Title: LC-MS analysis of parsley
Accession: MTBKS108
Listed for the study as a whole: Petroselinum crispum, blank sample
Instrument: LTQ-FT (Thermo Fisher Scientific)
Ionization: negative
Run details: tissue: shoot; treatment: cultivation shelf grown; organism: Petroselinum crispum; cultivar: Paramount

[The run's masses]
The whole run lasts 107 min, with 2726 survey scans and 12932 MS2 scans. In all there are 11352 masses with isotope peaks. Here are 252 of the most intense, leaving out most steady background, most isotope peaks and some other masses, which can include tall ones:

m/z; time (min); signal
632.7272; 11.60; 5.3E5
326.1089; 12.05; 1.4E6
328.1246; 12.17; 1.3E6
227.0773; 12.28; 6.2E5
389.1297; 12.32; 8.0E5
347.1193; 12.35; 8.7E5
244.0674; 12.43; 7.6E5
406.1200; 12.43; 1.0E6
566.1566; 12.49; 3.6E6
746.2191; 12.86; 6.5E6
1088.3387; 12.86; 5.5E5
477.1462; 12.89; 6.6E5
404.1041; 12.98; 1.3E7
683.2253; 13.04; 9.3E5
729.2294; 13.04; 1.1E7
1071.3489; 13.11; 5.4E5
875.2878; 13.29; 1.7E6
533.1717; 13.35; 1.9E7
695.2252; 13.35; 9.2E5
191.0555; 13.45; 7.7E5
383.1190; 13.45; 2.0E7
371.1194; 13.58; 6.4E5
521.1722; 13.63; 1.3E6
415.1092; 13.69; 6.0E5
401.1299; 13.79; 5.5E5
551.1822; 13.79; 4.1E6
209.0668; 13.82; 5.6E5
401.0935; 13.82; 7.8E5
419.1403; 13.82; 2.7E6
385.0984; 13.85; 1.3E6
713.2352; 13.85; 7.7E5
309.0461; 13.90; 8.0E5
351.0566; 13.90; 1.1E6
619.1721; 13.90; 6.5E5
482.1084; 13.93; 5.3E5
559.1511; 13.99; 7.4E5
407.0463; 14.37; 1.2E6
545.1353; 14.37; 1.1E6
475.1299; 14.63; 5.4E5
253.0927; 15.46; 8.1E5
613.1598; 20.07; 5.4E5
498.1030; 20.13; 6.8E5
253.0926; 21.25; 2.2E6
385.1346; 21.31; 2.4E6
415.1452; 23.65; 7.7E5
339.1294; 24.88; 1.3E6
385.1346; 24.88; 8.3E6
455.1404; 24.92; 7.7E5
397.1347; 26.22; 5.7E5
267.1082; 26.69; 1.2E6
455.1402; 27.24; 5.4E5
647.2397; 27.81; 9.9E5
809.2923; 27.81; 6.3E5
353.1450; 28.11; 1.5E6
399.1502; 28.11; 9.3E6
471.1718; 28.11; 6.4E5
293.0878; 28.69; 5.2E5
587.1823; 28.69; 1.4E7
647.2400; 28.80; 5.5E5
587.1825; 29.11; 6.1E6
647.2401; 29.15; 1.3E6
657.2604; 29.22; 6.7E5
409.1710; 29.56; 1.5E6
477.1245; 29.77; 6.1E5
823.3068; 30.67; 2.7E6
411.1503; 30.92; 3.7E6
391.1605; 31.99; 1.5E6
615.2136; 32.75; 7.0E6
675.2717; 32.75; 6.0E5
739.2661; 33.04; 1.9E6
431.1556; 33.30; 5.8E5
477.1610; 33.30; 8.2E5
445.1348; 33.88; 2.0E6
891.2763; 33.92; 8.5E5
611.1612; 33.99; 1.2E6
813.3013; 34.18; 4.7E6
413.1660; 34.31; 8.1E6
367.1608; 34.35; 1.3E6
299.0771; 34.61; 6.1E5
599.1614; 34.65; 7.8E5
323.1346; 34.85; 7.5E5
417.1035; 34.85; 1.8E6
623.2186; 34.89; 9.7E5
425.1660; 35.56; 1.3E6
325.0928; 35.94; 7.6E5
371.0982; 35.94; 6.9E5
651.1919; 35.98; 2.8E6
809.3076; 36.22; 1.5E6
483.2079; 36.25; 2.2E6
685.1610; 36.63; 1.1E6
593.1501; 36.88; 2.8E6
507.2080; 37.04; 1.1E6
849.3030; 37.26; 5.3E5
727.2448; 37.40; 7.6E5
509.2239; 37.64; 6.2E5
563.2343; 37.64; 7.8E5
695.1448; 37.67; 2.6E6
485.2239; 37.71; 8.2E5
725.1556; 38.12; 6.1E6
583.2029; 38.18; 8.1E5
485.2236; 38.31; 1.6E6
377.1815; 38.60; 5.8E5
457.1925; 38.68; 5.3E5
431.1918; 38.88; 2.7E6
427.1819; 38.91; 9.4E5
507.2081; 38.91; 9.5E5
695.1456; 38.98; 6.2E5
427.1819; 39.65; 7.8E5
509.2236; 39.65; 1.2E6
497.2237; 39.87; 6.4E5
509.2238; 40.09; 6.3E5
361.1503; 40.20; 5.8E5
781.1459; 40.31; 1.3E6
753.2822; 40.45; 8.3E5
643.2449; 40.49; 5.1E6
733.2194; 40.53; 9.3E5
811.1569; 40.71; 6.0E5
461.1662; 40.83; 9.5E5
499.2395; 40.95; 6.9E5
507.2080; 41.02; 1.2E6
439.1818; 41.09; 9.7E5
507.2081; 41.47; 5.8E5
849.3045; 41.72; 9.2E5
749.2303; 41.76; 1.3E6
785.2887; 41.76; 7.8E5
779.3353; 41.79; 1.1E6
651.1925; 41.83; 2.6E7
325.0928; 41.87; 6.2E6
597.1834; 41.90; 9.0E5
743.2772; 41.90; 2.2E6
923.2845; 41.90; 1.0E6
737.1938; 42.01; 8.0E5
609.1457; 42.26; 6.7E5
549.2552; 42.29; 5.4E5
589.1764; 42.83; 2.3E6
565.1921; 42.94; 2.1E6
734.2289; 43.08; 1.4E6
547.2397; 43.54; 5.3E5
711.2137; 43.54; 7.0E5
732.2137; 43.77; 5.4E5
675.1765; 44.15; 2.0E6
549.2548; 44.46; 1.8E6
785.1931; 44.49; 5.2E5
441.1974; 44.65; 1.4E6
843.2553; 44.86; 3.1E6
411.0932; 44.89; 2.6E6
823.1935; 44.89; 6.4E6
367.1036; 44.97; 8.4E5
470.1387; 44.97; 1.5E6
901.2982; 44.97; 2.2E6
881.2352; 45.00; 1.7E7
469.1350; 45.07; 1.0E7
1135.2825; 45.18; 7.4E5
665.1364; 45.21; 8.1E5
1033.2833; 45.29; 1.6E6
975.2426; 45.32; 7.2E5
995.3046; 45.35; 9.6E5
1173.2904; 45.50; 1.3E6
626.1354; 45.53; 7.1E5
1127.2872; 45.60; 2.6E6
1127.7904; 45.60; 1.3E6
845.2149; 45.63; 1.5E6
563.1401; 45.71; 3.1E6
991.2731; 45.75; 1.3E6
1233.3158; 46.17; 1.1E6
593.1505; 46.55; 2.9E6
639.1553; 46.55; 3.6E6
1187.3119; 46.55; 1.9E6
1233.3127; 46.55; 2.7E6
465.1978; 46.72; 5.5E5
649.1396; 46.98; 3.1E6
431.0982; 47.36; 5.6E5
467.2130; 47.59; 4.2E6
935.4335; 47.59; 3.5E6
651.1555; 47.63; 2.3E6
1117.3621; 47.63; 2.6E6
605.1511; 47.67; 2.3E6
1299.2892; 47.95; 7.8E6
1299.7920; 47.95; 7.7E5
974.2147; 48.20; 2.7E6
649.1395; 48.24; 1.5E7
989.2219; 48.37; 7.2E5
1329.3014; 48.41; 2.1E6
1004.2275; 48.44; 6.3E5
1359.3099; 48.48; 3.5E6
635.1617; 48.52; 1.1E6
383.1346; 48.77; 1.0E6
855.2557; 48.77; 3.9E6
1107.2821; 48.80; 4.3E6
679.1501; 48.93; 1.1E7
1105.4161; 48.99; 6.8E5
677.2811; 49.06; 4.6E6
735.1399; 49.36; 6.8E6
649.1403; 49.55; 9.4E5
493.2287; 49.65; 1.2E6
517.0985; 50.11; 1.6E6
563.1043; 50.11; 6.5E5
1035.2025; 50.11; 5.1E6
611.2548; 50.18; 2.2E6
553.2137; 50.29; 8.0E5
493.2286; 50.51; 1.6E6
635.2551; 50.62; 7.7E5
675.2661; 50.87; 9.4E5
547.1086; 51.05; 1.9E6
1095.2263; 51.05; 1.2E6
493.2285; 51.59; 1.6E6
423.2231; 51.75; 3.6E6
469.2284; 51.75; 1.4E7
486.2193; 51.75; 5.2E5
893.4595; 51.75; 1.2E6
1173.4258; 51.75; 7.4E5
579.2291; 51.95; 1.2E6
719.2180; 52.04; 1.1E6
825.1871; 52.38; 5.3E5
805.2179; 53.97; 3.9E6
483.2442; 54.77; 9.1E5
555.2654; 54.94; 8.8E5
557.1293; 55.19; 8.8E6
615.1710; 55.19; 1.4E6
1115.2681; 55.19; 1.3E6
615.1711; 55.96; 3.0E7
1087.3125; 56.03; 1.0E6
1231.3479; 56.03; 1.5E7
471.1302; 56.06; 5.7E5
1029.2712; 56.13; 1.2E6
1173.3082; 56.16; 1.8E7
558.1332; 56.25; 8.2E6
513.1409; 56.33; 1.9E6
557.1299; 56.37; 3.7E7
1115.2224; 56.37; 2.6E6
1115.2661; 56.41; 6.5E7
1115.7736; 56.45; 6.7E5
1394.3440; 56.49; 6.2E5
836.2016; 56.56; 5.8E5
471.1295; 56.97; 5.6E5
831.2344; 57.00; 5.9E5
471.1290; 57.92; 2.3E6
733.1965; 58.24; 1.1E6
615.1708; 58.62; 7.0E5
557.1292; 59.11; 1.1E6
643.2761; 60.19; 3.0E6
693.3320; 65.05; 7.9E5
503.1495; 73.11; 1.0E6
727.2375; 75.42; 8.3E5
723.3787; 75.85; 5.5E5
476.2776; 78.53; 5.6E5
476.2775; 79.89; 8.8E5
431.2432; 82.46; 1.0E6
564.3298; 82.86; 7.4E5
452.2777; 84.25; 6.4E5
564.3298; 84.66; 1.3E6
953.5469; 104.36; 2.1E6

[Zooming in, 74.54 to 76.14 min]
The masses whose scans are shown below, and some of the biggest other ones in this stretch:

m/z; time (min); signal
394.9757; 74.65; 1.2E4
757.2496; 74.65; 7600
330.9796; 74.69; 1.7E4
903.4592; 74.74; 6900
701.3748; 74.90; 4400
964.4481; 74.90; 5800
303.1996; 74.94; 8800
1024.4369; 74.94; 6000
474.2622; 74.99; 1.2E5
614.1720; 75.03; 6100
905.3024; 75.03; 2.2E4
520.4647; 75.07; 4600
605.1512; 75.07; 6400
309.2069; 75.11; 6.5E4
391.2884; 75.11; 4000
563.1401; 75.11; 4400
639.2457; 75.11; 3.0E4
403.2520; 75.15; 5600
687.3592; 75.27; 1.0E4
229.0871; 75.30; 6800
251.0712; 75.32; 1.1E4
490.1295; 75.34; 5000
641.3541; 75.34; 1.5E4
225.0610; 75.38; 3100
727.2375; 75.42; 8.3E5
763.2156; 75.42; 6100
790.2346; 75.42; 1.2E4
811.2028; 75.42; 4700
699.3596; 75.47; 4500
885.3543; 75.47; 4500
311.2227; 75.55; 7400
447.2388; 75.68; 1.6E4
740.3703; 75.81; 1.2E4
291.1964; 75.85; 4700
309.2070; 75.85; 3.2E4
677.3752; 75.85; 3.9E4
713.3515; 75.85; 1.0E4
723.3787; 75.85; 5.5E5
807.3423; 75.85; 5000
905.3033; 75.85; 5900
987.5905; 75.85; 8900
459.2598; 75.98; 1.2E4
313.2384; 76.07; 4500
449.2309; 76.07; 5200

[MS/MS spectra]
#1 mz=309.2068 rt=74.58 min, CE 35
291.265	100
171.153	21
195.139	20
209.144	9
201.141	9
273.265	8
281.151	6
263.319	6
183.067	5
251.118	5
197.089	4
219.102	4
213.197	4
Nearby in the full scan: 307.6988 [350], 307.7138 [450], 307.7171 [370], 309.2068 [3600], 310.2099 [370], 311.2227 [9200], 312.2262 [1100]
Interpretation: Tentative composition C18H29O4-. Much of the strong signal is not assigned to this ion.

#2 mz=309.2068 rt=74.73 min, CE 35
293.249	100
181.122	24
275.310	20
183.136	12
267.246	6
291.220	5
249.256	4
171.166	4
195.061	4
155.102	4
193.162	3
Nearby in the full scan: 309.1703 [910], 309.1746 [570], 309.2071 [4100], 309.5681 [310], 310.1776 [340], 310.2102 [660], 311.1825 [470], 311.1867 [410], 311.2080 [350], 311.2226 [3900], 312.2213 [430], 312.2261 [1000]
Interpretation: Tentative composition C18H29O4-. Much of the strong signal is not assigned to this ion.

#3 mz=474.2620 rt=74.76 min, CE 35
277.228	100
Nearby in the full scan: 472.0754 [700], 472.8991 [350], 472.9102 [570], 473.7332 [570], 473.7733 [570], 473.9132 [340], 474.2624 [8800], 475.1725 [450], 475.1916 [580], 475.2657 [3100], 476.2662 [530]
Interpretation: Tentative composition C23H41NO7P-. This scan alone may not settle the call.

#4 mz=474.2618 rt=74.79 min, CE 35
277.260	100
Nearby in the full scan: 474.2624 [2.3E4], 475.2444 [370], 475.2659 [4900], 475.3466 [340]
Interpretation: Tentative composition C23H41NO7P-. This scan alone may not settle the call.

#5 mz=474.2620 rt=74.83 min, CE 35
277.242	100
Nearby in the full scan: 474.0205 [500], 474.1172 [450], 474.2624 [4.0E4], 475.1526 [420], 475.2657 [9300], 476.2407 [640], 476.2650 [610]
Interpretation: Tentatively the lipid LPE 18:3 (C23H42NO7P, [M-H]-). This scan alone may not settle the call.
Assigned peaks:
- 277.242: C18H31NO-•

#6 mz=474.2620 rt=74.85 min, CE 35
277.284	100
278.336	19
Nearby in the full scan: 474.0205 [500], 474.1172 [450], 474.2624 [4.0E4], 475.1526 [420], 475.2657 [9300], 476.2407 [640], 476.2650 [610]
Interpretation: Tentative composition C23H41NO7P-. This scan alone may not settle the call.

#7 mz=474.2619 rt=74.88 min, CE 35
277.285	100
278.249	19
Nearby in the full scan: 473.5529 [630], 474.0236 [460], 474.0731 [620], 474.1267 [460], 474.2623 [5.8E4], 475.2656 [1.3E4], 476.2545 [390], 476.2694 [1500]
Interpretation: Tentative composition C23H41NO7P-. This scan alone may not settle the call.

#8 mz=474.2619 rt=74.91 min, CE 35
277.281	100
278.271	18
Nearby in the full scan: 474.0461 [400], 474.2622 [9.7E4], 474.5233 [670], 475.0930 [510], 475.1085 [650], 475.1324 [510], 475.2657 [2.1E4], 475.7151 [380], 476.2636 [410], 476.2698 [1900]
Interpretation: Tentative composition C23H41NO7P-. This scan alone may not settle the call. Much of the strong signal is not assigned to this ion.

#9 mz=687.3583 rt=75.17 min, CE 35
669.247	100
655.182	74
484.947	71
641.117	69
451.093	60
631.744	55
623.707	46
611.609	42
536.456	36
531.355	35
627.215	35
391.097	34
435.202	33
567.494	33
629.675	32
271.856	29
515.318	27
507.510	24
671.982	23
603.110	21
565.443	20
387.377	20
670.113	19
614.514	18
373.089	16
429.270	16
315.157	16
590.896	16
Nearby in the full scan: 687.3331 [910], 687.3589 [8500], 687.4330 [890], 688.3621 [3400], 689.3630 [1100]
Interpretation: Tentative composition C34H55O14-. This ion alone may not settle the call. Much of the strong signal is not assigned to this ion.

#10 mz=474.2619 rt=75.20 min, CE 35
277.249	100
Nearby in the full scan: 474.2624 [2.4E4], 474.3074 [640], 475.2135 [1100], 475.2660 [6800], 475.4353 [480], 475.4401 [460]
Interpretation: The ion is C23H41NO7P-. This scan alone may not settle the call.

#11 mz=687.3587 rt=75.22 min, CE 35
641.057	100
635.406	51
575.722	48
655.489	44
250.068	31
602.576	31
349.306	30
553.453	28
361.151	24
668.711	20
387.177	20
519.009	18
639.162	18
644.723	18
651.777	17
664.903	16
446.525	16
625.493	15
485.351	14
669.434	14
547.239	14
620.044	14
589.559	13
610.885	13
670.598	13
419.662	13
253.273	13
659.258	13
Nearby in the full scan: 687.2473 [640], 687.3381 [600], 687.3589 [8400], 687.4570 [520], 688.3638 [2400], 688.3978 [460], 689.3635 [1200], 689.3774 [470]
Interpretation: Tentative composition C34H55O14-. This ion alone may not settle the call. Much of the strong signal is not assigned to this ion.

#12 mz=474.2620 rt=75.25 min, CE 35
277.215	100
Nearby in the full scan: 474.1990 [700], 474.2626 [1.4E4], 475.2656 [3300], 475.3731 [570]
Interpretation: The ion is C23H41NO7P-. This scan alone may not settle the call.

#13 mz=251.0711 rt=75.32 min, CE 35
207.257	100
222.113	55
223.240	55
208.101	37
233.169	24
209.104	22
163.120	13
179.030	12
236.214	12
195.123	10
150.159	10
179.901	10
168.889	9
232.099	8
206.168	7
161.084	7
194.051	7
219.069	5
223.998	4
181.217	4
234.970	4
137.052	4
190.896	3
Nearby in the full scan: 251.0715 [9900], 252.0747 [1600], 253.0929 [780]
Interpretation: Tentative composition C16H11O3-. This scan alone may not settle the call.

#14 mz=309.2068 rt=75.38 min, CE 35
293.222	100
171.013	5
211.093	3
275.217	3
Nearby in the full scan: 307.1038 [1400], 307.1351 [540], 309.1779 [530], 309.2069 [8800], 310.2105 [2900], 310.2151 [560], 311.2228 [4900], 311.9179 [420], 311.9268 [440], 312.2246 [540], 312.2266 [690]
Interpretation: Tentative composition C18H29O4-. Much of the strong signal is not assigned to this ion.

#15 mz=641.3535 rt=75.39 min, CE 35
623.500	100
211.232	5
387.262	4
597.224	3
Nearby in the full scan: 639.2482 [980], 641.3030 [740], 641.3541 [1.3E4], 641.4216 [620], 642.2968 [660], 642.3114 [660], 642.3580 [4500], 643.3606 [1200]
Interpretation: Tentative composition C33H53O12-. This scan alone may not settle the call. Much of the strong signal is not assigned to this ion.

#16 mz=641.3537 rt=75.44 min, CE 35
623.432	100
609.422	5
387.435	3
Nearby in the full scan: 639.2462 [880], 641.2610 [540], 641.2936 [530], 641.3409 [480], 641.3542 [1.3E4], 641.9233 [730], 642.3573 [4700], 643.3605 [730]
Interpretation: Tentative composition C33H53O12-. This scan alone may not settle the call. Much of the strong signal is not assigned to this ion.

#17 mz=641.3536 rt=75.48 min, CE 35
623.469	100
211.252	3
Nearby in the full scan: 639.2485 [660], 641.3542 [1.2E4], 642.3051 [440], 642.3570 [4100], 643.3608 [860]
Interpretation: Tentative composition C33H53O12-. This scan alone may not settle the call. Much of the strong signal is not assigned to this ion.

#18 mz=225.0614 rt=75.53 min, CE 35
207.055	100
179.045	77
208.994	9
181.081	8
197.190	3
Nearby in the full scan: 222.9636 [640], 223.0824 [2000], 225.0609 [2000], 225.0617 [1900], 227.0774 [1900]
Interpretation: Tentative composition C7H13O8-. Much of the strong signal is not assigned to this ion.

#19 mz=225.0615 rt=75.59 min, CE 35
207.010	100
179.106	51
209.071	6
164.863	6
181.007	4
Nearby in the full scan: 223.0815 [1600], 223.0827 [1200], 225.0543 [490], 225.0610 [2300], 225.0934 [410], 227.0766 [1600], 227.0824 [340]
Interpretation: Tentative composition C7H13O8-. This scan alone may not settle the call. Much of the strong signal is not assigned to this ion.

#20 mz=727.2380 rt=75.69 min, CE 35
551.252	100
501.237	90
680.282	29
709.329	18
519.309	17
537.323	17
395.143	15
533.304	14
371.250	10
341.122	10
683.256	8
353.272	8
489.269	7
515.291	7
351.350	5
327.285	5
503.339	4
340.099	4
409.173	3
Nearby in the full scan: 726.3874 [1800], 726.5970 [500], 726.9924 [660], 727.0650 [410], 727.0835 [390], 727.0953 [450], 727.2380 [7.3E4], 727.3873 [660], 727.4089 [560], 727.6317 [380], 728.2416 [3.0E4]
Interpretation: Tentative formulas, best first: C35H44N4O7PS2- 0.20. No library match.

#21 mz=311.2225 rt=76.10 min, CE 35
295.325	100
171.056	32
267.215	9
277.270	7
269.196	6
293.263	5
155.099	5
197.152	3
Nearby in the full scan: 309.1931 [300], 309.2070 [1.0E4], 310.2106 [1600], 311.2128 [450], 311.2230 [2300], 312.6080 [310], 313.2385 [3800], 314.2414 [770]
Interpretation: Tentative composition C18H31O4-. Much of the strong signal is not assigned to this ion.

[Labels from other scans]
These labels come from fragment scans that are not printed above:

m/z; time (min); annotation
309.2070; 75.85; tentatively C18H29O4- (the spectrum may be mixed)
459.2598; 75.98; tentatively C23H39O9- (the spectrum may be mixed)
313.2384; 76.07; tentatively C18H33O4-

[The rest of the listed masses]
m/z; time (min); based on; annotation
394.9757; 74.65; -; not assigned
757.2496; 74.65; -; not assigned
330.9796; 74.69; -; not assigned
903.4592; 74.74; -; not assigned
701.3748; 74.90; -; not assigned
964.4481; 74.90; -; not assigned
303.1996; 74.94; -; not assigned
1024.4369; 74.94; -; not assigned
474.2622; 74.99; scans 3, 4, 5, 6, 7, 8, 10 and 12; tentatively LPE 18:3, C23H42NO7P [M-H]-
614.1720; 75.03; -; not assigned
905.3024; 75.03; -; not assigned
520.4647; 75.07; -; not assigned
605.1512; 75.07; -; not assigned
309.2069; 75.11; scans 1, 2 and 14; tentatively C18H29O4- (the spectrum may be mixed)
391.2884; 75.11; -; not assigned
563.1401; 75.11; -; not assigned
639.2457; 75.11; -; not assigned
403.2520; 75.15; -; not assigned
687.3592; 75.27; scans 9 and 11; tentatively C34H55O14- (the spectrum may be mixed)
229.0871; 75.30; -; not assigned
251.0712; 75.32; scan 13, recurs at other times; tentatively C16H11O3- (perhaps background, or a peak's tail)
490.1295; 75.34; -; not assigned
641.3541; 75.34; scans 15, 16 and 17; tentatively C33H53O12- (the spectrum may be mixed)
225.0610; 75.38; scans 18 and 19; tentatively C7H13O8- (the spectrum may be mixed)
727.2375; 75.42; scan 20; not assigned
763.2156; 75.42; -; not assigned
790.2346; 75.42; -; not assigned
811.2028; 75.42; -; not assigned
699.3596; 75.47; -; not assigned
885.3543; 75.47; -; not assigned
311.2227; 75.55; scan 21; tentatively C18H31O4- (the spectrum may be mixed)
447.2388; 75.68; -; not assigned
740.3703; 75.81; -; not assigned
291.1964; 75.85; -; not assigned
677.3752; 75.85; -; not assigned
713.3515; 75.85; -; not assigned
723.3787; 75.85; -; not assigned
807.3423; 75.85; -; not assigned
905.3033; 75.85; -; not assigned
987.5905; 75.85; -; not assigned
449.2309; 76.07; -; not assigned